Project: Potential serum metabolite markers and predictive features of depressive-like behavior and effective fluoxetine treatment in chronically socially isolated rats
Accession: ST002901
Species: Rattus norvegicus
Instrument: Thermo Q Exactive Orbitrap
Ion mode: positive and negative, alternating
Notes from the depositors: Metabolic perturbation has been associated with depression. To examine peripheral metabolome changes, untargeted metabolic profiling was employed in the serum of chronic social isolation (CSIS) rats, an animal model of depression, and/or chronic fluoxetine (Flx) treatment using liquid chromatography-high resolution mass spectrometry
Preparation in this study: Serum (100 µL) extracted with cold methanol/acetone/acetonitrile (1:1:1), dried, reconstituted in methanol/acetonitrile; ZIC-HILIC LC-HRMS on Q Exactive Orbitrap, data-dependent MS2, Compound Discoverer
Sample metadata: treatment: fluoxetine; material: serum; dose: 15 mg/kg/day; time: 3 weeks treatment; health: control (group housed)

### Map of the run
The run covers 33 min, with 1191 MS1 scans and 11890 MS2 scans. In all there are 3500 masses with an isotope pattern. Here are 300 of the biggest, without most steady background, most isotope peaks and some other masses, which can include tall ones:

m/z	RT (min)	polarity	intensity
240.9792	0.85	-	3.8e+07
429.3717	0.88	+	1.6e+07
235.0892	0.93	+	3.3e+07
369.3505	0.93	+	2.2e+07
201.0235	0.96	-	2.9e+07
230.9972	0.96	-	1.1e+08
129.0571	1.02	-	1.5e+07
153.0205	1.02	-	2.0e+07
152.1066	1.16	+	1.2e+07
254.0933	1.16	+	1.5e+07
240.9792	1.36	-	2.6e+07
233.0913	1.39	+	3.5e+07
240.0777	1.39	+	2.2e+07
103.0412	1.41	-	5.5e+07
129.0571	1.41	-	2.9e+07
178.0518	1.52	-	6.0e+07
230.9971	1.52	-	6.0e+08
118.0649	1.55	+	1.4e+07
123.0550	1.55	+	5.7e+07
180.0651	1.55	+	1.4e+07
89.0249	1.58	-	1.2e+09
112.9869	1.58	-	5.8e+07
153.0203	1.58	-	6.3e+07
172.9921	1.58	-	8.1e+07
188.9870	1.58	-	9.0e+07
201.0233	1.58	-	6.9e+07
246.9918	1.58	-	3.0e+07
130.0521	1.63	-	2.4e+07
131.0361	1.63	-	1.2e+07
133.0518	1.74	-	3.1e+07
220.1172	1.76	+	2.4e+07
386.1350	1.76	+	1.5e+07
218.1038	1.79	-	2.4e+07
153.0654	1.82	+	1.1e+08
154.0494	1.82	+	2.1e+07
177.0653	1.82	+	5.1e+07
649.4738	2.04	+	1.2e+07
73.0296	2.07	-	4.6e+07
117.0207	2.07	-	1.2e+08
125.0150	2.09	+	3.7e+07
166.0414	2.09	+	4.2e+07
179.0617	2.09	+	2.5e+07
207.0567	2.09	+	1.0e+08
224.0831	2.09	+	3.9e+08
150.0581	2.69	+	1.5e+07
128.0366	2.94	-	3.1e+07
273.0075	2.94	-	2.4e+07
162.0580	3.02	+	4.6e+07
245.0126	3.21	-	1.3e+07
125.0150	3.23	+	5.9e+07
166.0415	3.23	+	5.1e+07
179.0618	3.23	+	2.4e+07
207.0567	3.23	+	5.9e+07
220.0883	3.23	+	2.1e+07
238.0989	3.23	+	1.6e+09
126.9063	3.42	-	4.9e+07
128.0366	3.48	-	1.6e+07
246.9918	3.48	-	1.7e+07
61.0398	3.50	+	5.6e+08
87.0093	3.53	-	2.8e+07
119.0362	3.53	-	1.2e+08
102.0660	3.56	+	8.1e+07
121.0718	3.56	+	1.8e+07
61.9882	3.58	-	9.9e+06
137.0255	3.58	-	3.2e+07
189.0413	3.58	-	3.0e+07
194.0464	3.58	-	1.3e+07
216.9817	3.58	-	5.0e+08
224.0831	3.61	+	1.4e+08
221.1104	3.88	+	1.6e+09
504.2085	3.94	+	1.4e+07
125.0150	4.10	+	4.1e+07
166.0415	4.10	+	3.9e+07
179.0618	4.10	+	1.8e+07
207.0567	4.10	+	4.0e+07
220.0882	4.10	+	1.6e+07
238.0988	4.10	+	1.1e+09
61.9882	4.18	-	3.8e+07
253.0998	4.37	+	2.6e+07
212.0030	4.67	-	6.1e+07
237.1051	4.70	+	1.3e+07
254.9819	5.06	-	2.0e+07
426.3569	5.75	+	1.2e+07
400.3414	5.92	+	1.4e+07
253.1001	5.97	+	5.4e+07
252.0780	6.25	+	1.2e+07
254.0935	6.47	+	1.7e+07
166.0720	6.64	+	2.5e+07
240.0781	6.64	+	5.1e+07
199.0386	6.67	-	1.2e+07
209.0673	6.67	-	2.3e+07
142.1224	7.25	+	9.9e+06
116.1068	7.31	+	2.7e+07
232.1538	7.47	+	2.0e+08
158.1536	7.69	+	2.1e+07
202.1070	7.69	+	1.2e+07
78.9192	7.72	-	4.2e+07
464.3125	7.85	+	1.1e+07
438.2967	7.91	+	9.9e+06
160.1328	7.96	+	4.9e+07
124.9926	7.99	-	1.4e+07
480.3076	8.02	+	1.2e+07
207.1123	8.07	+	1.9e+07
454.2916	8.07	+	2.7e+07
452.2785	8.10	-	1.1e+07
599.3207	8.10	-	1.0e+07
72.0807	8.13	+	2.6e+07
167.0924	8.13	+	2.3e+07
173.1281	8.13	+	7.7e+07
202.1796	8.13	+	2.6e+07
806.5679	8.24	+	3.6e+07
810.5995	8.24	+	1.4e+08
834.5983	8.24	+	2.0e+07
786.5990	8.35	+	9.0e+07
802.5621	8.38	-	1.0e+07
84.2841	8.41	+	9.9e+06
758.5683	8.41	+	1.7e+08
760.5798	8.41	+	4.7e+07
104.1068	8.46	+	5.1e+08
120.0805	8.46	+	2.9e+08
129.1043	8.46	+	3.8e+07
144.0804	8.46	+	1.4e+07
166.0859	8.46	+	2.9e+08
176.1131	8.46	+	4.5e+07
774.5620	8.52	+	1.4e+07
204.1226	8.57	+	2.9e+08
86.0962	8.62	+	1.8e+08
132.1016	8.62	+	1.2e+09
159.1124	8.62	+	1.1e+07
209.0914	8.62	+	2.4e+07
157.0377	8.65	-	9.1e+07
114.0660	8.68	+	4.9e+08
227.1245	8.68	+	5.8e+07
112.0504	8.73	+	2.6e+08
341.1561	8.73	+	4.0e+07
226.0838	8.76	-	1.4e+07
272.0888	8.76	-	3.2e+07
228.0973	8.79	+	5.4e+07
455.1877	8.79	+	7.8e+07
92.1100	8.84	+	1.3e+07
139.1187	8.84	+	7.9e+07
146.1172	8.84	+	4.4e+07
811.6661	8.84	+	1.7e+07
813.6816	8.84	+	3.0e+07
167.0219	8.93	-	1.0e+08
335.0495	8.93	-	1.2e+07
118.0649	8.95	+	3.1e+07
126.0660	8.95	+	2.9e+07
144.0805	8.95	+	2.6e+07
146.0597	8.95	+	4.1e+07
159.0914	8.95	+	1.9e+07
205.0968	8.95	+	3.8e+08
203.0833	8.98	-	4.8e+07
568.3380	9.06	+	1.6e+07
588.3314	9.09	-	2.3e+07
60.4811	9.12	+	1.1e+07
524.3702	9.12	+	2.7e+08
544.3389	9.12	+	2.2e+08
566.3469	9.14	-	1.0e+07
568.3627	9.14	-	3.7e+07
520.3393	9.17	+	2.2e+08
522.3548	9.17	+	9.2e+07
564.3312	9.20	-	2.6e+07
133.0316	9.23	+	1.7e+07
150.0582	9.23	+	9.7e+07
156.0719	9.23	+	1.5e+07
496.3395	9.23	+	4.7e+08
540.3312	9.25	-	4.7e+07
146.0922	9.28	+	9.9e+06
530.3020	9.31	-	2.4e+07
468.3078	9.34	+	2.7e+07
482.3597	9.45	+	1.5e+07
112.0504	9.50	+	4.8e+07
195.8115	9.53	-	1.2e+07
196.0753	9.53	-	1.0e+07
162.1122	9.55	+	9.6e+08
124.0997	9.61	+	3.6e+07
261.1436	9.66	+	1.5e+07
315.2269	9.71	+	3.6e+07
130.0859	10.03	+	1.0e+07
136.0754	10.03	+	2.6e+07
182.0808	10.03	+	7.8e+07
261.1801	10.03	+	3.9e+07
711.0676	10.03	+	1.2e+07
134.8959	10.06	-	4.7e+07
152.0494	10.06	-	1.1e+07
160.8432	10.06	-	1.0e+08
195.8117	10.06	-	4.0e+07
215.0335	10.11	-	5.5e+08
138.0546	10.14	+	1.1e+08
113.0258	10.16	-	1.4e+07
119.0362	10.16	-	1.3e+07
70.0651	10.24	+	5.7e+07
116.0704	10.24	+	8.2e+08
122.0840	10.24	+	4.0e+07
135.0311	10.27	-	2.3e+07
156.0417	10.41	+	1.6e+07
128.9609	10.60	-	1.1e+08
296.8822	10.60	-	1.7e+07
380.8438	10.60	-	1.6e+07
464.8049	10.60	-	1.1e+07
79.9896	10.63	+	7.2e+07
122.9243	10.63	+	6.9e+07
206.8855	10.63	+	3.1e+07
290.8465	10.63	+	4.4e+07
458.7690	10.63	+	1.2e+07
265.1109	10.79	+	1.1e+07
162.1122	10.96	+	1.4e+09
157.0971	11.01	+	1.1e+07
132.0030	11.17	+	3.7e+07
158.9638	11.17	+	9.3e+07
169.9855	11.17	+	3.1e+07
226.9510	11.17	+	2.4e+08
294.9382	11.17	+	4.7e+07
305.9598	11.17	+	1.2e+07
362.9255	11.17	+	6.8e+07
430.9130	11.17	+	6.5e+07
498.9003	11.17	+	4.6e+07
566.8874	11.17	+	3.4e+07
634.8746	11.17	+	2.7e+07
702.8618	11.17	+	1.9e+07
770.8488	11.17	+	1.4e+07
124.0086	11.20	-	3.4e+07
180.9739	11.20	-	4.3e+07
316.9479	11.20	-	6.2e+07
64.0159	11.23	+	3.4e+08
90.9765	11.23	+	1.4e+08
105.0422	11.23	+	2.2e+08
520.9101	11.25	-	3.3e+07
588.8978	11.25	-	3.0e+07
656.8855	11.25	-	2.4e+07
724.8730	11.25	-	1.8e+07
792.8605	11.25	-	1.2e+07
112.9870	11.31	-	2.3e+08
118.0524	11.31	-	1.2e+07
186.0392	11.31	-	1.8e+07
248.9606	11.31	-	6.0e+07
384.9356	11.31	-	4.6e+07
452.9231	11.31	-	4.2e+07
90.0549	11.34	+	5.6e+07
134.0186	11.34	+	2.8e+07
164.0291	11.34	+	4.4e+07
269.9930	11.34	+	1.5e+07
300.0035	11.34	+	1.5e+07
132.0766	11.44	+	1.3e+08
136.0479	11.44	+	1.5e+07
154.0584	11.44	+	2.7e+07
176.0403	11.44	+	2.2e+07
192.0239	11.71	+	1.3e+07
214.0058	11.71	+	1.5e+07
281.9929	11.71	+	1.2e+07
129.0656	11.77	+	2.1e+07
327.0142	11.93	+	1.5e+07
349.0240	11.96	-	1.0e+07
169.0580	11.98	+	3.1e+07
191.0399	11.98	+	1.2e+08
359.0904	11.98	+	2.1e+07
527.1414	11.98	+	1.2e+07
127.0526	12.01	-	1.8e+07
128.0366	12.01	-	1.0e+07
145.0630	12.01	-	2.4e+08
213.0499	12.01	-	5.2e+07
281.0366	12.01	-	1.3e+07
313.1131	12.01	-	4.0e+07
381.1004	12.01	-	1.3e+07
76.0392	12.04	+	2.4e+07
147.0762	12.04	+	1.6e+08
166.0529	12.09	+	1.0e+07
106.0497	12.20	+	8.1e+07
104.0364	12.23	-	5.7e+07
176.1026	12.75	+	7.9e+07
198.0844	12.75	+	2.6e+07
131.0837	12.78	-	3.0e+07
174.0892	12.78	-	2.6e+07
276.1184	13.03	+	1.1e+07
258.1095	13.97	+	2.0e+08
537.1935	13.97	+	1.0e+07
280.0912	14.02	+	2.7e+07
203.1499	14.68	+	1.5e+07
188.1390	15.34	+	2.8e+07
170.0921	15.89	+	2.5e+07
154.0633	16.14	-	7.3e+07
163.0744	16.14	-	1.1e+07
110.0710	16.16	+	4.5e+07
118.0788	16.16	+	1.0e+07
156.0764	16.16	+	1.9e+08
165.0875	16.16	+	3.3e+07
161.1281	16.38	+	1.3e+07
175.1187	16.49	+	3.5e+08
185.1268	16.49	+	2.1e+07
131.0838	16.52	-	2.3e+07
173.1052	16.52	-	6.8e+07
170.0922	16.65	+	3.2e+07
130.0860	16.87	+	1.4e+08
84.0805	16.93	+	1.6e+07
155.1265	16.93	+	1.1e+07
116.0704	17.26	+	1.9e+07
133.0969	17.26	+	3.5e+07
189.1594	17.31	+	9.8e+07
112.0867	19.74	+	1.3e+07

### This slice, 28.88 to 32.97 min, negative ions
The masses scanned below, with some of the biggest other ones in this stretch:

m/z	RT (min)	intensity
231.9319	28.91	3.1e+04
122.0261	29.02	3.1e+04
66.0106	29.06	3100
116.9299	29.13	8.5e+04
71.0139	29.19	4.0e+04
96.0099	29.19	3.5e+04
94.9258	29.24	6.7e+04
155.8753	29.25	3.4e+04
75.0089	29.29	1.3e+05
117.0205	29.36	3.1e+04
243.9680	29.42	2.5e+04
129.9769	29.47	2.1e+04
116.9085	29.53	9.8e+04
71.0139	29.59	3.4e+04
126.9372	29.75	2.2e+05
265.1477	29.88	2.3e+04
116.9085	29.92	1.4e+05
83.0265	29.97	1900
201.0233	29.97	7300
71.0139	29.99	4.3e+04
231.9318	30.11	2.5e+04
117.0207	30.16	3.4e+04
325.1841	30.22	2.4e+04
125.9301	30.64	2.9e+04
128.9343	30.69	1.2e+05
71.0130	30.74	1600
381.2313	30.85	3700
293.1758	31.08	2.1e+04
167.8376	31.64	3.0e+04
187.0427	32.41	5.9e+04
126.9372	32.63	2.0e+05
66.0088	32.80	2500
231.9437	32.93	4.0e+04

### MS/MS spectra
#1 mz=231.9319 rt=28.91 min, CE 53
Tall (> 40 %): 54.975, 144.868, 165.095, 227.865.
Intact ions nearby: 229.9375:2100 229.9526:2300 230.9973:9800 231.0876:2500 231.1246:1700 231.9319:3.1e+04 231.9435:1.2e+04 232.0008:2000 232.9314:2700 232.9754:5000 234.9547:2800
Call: Likely inorganic or metal-containing ion. (p = 0.65)

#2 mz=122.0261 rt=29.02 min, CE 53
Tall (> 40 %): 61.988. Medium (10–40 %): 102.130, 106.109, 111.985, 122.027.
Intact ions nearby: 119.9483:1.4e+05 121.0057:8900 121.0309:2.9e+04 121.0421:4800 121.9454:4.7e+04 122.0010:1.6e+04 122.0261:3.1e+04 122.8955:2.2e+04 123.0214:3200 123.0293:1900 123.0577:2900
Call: Likely inorganic or metal-containing ion. (p = 0.65) The spectrum may be mixed.

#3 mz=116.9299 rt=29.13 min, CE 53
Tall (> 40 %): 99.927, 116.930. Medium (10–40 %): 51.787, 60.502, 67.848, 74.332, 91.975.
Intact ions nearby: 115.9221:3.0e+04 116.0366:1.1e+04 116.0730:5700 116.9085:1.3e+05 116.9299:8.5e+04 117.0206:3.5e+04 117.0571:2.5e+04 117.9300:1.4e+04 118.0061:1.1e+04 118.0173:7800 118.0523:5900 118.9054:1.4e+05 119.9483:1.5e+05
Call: Likely inorganic or metal-containing ion. This scan alone may not settle the call. (p = 0.78) The spectrum may be mixed.

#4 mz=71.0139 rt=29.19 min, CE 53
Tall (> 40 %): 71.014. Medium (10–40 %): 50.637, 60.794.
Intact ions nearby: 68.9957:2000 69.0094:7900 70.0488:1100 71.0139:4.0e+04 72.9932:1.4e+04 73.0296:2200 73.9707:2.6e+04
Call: Ion formula probably C3H3O2-. This ion alone may not settle the call.

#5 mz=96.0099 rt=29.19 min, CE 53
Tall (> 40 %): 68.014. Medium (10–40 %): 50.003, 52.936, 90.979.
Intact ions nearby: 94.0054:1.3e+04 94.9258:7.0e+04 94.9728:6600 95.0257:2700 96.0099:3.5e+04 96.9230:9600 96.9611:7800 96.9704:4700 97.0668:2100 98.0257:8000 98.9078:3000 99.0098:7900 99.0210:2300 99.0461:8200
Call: Ion formula probably C4H2NO2-. (p = 0.54).
Peak assignments: m/z 50.003 C3N-; m/z 68.014 C3H2NO-

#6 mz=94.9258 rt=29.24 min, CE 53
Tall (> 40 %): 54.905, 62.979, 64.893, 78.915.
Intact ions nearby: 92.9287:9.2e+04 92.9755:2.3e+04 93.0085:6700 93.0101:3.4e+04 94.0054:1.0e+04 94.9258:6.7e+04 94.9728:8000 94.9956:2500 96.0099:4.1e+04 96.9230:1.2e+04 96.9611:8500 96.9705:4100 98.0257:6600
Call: Likely inorganic or metal-containing ion. (p = 0.65)

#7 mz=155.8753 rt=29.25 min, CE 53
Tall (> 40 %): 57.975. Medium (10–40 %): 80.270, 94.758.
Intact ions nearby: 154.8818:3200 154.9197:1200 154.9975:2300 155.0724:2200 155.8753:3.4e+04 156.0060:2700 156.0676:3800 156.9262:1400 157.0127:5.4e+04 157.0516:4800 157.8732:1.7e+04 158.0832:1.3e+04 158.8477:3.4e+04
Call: Likely inorganic or metal-containing ion. This scan alone may not settle the call. (p = 0.78)

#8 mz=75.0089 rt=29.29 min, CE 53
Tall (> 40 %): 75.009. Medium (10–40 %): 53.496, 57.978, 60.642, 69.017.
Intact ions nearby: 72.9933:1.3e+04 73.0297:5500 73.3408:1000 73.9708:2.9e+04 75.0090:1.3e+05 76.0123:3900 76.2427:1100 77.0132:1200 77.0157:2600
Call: Composition C2H3O3-; not identified further. This scan alone may not settle the call. Some main peaks are unassigned, so the spectrum may be mixed.

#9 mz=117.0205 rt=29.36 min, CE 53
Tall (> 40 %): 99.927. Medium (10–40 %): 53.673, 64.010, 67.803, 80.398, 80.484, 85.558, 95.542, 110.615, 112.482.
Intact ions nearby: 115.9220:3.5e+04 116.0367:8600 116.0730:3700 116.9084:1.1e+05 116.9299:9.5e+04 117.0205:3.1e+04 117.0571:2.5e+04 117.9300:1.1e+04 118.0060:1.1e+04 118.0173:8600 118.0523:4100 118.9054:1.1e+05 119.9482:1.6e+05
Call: Likely inorganic or metal-containing ion. This scan alone may not settle the call. (p = 0.78) The spectrum may be mixed.

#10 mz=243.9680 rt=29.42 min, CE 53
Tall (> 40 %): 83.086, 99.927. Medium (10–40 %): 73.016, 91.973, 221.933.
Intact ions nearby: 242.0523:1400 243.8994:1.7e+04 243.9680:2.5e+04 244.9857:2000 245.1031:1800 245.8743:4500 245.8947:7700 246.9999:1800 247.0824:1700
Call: Likely inorganic or metal-containing ion. (p = 0.65)

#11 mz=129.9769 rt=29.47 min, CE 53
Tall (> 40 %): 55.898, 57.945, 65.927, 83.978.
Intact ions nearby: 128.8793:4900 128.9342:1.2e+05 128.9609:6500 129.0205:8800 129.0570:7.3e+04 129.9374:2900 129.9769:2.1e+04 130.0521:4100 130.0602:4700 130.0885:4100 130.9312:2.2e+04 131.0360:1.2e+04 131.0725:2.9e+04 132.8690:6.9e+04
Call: Likely inorganic or metal-containing ion. (p = 0.65)

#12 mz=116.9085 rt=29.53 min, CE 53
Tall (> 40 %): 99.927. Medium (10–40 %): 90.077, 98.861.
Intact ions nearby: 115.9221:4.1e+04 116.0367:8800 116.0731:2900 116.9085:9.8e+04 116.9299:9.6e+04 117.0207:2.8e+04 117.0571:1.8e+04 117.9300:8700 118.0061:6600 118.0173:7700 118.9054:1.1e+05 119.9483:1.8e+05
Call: Likely inorganic or metal-containing ion. This scan alone may not settle the call. (p = 0.78) The spectrum may be mixed.

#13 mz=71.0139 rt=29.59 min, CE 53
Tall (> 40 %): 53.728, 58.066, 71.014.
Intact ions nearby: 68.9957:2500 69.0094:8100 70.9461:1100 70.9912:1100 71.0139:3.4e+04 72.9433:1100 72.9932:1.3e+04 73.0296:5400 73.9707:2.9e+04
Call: Ion formula probably C3H3O2-. This ion alone may not settle the call. Some main peaks are unassigned, so the spectrum may be mixed.

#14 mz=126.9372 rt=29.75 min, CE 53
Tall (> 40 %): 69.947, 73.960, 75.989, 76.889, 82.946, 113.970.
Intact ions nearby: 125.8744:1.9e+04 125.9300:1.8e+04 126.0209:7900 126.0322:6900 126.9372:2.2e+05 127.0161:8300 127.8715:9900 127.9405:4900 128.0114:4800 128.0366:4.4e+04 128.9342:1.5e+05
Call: Likely inorganic or metal-containing ion. (p = 0.65)

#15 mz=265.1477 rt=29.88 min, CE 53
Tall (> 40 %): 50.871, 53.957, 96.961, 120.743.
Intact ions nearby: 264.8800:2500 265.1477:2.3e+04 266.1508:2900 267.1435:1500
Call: Ion formula probably C12H25O4S-. This scan alone may not settle the call. Some main peaks are unassigned, so the spectrum may be mixed.

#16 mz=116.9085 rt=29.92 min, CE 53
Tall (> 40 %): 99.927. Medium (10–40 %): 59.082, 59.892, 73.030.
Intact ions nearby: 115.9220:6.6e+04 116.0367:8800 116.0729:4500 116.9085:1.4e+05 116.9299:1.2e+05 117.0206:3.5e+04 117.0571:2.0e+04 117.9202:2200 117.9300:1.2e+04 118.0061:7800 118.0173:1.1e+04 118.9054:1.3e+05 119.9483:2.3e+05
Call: Likely inorganic or metal-containing ion. (p = 0.65) The spectrum may be mixed.

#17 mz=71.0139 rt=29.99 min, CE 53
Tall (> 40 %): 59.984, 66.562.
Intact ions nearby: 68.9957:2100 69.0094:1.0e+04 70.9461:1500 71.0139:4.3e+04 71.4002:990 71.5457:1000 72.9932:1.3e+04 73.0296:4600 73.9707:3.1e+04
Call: Ion formula probably C3H3O2-. This ion alone may not settle the call. Some main peaks are unassigned, so the spectrum may be mixed.

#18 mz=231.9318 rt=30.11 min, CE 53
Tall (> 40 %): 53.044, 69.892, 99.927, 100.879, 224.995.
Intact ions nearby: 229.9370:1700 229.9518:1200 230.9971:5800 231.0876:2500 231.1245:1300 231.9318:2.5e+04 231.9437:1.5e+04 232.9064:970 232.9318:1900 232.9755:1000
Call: Likely inorganic or metal-containing ion. (p = 0.65)

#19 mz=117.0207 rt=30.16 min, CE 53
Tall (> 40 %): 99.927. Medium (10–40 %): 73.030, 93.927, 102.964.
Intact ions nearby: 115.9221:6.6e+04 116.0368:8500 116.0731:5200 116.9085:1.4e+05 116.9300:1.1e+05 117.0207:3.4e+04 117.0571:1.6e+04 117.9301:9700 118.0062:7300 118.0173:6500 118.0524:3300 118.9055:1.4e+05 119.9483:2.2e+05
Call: Likely inorganic or metal-containing ion. (p = 0.65) The spectrum may be mixed.

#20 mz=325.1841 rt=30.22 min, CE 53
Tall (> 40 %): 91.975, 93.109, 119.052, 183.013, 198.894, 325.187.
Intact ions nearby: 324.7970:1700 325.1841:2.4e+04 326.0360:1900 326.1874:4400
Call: Ion formula probably C18H29O3S-. Some main peaks are unassigned, so the spectrum may be mixed.

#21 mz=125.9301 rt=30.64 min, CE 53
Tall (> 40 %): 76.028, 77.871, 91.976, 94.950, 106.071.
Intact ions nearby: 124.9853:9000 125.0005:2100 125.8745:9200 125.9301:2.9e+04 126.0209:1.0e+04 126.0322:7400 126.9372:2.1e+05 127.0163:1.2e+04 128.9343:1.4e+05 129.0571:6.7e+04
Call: Likely inorganic or metal-containing ion. (p = 0.65)

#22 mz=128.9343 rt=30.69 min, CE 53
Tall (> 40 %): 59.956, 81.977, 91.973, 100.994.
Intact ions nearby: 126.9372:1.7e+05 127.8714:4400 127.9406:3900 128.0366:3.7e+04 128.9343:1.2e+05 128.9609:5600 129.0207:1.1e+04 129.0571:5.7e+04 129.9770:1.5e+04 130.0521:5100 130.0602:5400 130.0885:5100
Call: Likely inorganic or metal-containing ion. (p = 0.65)

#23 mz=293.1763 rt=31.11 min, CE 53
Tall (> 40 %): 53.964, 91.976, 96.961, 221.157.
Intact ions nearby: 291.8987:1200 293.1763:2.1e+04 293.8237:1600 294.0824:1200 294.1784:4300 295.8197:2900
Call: Composition C17H25O4-; not identified further. This scan alone may not settle the call. Some main peaks are unassigned, so the spectrum may be mixed.

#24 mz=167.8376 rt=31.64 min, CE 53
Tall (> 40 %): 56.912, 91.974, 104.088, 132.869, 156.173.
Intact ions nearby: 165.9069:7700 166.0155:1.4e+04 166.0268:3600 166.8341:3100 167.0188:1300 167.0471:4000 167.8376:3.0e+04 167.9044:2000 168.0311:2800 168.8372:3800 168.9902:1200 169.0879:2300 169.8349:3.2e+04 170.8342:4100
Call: Likely inorganic or metal-containing ion. (p = 0.65)

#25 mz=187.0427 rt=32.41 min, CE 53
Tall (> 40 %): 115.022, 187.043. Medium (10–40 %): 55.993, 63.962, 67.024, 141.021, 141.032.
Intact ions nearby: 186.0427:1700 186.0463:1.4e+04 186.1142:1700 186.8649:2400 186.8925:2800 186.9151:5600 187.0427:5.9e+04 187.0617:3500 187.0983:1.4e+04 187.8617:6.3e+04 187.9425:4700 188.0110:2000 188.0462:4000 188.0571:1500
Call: Candidate ion formulas, none certain: C8H11O3S-, score 0.21.

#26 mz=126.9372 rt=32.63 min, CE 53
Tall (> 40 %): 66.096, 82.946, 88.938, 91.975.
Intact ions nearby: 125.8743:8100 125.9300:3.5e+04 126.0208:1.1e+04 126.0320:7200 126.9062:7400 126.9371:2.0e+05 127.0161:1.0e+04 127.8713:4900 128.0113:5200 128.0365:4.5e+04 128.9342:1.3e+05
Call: Likely inorganic or metal-containing ion. (p = 0.65)

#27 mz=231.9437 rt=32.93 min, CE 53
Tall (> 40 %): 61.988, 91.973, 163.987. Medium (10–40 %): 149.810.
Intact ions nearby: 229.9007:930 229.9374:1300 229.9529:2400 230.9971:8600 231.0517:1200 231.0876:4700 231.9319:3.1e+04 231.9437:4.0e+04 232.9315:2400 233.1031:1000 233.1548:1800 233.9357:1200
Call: Likely inorganic or metal-containing ion. (p = 0.65)

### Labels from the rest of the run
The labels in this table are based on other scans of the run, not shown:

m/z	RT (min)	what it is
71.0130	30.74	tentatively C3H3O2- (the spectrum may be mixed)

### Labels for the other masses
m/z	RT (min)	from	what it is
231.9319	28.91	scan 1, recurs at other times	probably an inorganic or metal-containing ion (perhaps background, or a peak's tail)
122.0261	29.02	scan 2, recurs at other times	probably an inorganic or metal-containing ion (perhaps background, or a peak's tail)
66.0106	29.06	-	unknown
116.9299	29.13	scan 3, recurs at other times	probably an inorganic or metal-containing ion (perhaps background, or a peak's tail)
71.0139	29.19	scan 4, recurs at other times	tentatively C3H3O2- (perhaps background, or a peak's tail)
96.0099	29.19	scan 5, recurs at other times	tentatively C4H2NO2- (perhaps background, or a peak's tail)
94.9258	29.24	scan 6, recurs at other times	probably an inorganic or metal-containing ion (perhaps background, or a peak's tail)
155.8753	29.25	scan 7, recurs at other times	probably an inorganic or metal-containing ion (perhaps background, or a peak's tail)
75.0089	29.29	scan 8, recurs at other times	probably C2H3O3- (the spectrum may be mixed) (perhaps background, or a peak's tail)
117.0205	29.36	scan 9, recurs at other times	probably an inorganic or metal-containing ion (perhaps background, or a peak's tail)
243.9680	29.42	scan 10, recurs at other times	probably an inorganic or metal-containing ion (perhaps background, or a peak's tail)
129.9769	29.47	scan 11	probably an inorganic or metal-containing ion
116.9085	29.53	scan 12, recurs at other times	probably an inorganic or metal-containing ion (perhaps background, or a peak's tail)
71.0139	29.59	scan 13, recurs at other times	tentatively C3H3O2- (the spectrum may be mixed) (perhaps background, or a peak's tail)
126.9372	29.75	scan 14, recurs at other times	probably an inorganic or metal-containing ion (perhaps background, or a peak's tail)
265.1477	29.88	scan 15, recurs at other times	tentatively C12H25O4S- (the spectrum may be mixed) (perhaps background, or a peak's tail)
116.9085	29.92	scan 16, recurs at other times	probably an inorganic or metal-containing ion (perhaps background, or a peak's tail)
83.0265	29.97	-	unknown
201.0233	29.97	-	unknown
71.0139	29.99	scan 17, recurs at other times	tentatively C3H3O2- (the spectrum may be mixed) (perhaps background, or a peak's tail)
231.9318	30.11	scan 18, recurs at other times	probably an inorganic or metal-containing ion (perhaps background, or a peak's tail)
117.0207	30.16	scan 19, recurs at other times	probably an inorganic or metal-containing ion (perhaps background, or a peak's tail)
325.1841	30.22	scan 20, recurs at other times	tentatively C18H29O3S- (the spectrum may be mixed) (perhaps background, or a peak's tail)
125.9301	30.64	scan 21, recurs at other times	probably an inorganic or metal-containing ion (perhaps background, or a peak's tail)
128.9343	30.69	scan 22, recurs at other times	probably an inorganic or metal-containing ion (perhaps background, or a peak's tail)
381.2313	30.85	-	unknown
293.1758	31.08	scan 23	probably C17H25O4- (the spectrum may be mixed)
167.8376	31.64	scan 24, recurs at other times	probably an inorganic or metal-containing ion (perhaps background, or a peak's tail)
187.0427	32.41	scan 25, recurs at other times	unknown (perhaps background, or a peak's tail)
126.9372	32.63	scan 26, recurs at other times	probably an inorganic or metal-containing ion (perhaps background, or a peak's tail)
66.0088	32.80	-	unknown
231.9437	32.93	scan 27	probably an inorganic or metal-containing ion